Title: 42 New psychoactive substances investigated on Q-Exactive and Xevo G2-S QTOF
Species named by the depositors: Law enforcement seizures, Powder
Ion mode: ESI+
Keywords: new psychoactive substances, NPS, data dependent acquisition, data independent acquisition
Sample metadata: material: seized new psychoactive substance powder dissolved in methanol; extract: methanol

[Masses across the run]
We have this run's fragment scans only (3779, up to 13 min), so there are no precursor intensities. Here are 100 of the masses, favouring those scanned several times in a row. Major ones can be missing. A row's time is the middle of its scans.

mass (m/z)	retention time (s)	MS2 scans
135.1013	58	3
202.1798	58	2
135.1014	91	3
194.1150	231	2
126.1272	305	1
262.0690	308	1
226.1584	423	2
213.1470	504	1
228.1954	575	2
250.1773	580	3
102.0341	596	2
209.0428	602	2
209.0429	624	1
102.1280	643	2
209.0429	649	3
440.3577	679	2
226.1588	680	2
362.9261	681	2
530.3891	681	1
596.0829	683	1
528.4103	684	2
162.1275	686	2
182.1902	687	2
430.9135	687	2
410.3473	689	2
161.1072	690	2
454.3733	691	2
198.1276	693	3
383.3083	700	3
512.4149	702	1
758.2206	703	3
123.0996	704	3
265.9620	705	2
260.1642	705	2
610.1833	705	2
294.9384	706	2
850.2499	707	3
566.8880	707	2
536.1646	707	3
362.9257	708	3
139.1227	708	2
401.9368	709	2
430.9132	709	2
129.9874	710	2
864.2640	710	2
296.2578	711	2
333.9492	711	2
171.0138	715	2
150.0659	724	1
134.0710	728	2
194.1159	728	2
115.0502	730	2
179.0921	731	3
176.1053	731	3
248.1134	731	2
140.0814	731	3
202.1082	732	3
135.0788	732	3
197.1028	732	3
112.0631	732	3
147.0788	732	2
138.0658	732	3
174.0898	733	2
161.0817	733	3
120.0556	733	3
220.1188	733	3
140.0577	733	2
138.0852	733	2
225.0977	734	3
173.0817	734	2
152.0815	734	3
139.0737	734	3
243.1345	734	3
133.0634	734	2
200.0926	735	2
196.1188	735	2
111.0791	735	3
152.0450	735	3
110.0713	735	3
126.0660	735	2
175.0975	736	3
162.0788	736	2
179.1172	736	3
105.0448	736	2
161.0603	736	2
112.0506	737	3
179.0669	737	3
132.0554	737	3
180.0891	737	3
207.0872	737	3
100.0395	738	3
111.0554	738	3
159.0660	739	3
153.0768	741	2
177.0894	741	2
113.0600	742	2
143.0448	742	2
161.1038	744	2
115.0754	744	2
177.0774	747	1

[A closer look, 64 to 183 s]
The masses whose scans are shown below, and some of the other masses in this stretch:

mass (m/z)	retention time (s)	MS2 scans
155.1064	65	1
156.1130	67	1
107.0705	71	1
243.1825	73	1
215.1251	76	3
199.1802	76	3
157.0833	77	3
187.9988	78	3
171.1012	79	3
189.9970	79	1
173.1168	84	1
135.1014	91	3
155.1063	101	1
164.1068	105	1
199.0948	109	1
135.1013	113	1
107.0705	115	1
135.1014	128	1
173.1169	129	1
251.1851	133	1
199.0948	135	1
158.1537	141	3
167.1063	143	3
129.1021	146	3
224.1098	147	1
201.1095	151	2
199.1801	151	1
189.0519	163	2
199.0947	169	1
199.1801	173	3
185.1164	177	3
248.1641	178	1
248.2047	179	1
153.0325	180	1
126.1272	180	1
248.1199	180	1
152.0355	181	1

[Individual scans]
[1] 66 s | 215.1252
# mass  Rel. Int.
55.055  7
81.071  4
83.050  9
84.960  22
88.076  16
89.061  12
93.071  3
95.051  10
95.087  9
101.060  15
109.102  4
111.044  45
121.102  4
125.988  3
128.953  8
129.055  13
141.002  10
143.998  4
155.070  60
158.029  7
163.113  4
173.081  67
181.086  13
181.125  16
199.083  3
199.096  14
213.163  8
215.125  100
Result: By mass alone: 89.061 C4H9O2+.

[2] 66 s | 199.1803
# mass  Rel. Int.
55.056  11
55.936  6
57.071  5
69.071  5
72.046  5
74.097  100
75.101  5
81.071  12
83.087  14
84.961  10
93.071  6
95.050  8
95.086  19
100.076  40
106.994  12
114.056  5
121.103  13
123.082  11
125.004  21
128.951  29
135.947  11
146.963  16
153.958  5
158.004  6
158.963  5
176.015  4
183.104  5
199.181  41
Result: C11H23N2O+; most likely C11H22N2O as [M+H]+. No structure assigned. Estimated probability 0.87.
Candidates for C11H22N2O [M+H]+, with the chance of each: 3-cyclohexyl-1,1-diethylurea, CCN(CC)C(=O)NC1CCCCC1 36%; other 64%
Peak assignments: 199.181: C11H23N2O+ precursor; 121.103: C9H13+; 100.076: C5H10NO+ (loss of C6H13N); 95.086: C7H11+; 95.050: C6H7O+; 93.071: C7H9+; 83.087: C6H11+; 81.071: C6H9+; 74.097: C4H12N+; 72.046: C3H6NO+; 69.071: C5H9+; 57.071: C4H9+; 55.056: C4H7+

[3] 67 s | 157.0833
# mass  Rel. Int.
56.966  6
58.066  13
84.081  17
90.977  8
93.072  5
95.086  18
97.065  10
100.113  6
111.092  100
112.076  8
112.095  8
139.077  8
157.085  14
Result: By mass alone: 111.092 C6H11N2+, 84.081 C5H10N+.

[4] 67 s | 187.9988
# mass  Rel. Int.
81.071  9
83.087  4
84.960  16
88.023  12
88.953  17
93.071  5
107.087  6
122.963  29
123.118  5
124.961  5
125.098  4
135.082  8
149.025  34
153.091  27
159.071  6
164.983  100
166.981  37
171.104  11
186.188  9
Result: Reads as inorganic or metal-containing ion. Estimated probability 0.80.

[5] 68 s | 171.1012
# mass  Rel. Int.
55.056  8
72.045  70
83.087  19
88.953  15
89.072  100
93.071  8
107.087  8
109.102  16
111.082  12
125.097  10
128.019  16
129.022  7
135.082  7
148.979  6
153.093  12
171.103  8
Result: Ion formula C9H15O3+; adduct and structure open. This ion alone may not settle the call.

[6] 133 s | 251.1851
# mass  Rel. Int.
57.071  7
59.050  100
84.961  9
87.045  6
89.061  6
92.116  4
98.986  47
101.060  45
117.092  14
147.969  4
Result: C12H27O5+; most likely C12H26O5 as [M+H]+. No structure assigned. Estimated probability 0.98. Likely class: Organooxygen compounds.
Candidates for C12H26O5 [M+H]+, with the chance of each: Tetrapropylene glycol, CC(O)COC(C)COC(C)COC(C)CO 22%; CC(O)COC(C)COCC(C)OCC(C)O 4%; other 74%
Peak assignments: 117.092: C6H13O2+; 101.060: C5H9O2+; 89.061: C4H9O2+; 87.045: C4H7O2+; 59.050: C3H7O+; 57.071: C4H9+

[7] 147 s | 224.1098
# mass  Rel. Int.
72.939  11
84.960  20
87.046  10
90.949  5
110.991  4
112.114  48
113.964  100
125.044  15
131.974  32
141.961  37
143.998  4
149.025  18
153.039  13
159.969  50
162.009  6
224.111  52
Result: By mass alone: 87.046 C4H7O2+.

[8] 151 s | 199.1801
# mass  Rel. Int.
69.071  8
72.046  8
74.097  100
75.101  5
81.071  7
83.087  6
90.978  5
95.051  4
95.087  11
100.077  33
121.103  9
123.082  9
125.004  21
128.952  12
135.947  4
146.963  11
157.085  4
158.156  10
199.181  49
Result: C11H23N2O+; most likely C11H22N2O as [M+H]+. No structure assigned. Estimated probability 0.92.
Candidates for C11H22N2O [M+H]+, with the chance of each: 3-cyclohexyl-1,1-diethylurea, CCN(CC)C(=O)NC1CCCCC1 45%; other 55%
Peak assignments: 199.181: C11H23N2O+ precursor; 121.103: C9H13+; 100.077: C5H10NO+ (loss of C6H13N); 95.087: C7H11+; 95.051: C6H7O+; 83.087: C6H11+; 81.071: C6H9+; 74.097: C4H12N+; 72.046: C3H6NO+; 69.071: C5H9+

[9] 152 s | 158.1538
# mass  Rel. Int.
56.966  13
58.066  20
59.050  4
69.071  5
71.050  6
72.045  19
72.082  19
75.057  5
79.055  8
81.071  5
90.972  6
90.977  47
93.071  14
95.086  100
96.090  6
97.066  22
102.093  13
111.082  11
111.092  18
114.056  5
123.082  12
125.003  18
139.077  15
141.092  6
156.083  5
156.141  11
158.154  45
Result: C9H20NO+; most likely C9H19NO as [M+H]+. No structure assigned.

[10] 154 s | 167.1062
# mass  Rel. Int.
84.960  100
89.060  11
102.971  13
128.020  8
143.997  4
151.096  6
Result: Tentative composition C10H15O2+. May be an in-source fragment. Much of the strong signal is not assigned to this ion.

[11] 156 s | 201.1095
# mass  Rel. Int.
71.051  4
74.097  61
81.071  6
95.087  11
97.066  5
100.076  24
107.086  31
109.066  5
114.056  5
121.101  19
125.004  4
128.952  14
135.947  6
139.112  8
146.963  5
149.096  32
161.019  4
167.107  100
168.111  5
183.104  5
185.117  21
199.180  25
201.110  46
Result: Tentative composition C8H18NaO4+. This ion alone may not settle the call. Much of the strong signal is not assigned to this ion.

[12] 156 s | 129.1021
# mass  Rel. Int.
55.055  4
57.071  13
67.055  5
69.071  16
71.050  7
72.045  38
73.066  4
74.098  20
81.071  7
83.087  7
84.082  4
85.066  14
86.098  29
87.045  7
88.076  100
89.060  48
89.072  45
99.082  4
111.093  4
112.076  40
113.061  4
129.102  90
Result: Neutral losses: NH3 to 112.076, HNCO to 86.098. By mass alone: 89.072 C3H9N2O+, 88.076 C4H10NO+, 86.098 C5H12N+, 85.066 C5H9O+, 83.087 C6H11+, 81.071 C6H9+, 74.098 C4H12N+, 72.045 C3H6NO+, 69.071 C5H9+, 67.055 C5H7+, 57.071 C4H9+.

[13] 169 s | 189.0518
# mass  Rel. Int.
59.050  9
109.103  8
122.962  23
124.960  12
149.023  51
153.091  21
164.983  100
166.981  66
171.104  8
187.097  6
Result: By mass alone: 59.050 C3H7O+.

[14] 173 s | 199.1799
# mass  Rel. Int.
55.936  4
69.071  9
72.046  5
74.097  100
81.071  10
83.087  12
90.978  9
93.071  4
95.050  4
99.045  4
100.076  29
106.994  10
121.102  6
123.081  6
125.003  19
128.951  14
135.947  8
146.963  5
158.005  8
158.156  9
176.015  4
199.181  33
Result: C11H23N2O+; most likely C11H22N2O as [M+H]+. No structure assigned. Estimated probability 0.90. Likely class: Organic carbonic acids and derivatives.
Candidates for C11H22N2O [M+H]+, with the chance of each: 3-cyclohexyl-1,1-diethylurea, CCN(CC)C(=O)NC1CCCCC1 36%; other 64%
Peak assignments: 199.181: C11H23N2O+ precursor; 158.156: C9H20NO+ (loss of C2H3N); 121.102: C9H13+; 100.076: C5H10NO+ (loss of C6H13N); 95.050: C6H7O+; 93.071: C7H9+; 83.087: C6H11+; 81.071: C6H9+; 74.097: C4H12N+; 72.046: C3H6NO+; 69.071: C5H9+

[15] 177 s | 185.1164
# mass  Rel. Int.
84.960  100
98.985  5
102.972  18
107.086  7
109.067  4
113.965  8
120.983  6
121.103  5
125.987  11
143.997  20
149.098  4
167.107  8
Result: Tentative composition C10H17O3+. This ion alone may not settle the call. Much of the strong signal is not assigned to this ion.

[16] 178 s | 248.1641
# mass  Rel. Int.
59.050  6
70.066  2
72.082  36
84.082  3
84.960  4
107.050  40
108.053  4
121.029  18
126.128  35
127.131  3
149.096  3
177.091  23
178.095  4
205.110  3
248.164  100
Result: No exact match. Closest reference: Pyrovalerone, CCCC(C(=O)c1ccc(C)cc1)N1CCCC1 ([M+H]+ 246.1852), shifted by +1.9793 (+O -CH2). Ion C15H22NO2+, neutral C15H21NO2. Treat the relationship as a lead only.
Peak assignments: 248.164: C15H22NO2+ precursor; 177.091: C11H13O2+ (loss of C4H9N); 126.128: C8H16N+; 121.029: C7H5O2+; 107.050: C7H7O+; 84.082: C5H10N+; 72.082: C4H10N+; 70.066: C4H8N+

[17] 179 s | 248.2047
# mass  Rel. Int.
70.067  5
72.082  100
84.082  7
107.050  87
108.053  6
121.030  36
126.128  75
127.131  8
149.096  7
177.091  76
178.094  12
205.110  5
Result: By mass alone: 84.082 C5H10N+, 72.082 C4H10N+.

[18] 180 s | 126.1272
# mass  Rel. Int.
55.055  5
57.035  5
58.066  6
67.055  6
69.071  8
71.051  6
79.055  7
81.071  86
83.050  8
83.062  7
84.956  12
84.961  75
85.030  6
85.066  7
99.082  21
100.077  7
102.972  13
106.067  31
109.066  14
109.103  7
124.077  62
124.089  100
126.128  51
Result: Tentative composition C8H16N+. The call may need more than this one scan. Much of the strong signal is not assigned to this ion.

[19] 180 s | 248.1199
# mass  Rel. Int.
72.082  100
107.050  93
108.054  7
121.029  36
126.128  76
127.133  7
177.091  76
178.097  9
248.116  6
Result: No confident match or formula.

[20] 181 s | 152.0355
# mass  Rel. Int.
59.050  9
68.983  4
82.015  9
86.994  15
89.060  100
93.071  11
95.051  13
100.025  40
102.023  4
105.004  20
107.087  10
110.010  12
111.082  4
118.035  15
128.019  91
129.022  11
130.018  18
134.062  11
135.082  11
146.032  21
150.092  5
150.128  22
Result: By mass alone: 89.060 C4H9O2+.

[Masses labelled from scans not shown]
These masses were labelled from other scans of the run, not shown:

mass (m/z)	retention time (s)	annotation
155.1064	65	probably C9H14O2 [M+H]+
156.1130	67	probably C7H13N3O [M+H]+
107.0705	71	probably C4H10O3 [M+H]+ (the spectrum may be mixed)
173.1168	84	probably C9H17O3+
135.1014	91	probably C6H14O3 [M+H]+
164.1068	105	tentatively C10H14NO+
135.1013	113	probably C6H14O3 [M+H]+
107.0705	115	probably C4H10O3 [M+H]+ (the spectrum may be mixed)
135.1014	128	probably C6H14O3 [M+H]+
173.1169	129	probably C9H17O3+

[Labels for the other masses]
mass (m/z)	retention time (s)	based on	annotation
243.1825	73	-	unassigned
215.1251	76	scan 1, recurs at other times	unassigned (perhaps background, or a peak's tail)
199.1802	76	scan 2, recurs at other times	probably C11H22N2O [M+H]+ (perhaps background, or a peak's tail)
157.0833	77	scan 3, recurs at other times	unassigned (perhaps background, or a peak's tail)
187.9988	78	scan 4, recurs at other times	probably an inorganic or metal-containing ion (perhaps background, or a peak's tail)
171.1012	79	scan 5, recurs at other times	probably C9H15O3+ (perhaps background, or a peak's tail)
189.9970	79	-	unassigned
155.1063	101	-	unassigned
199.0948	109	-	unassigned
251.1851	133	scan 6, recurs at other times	probably C12H26O5 [M+H]+ (perhaps background, or a peak's tail)
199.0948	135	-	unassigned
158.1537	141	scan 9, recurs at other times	probably C9H19NO [M+H]+ (perhaps background, or a peak's tail)
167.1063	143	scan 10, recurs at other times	tentatively C10H15O2+ (the spectrum may be mixed) (perhaps background, or a peak's tail)
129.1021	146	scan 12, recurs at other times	unassigned (perhaps background, or a peak's tail)
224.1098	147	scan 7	unassigned
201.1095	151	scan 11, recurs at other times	tentatively C8H18NaO4+ (the spectrum may be mixed) (perhaps background, or a peak's tail)
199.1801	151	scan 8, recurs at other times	probably C11H22N2O [M+H]+ (perhaps background, or a peak's tail)
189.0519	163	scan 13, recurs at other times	unassigned (perhaps background, or a peak's tail)
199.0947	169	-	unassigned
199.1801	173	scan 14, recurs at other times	probably C11H22N2O [M+H]+ (perhaps background, or a peak's tail)
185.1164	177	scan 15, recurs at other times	tentatively C10H17O3+ (the spectrum may be mixed) (perhaps background, or a peak's tail)
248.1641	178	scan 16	probably C15H21NO2 [M+H]+
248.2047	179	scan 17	unassigned
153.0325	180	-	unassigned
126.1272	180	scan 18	tentatively C8H16N+ (the spectrum may be mixed)
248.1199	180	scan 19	unassigned
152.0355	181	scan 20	unassigned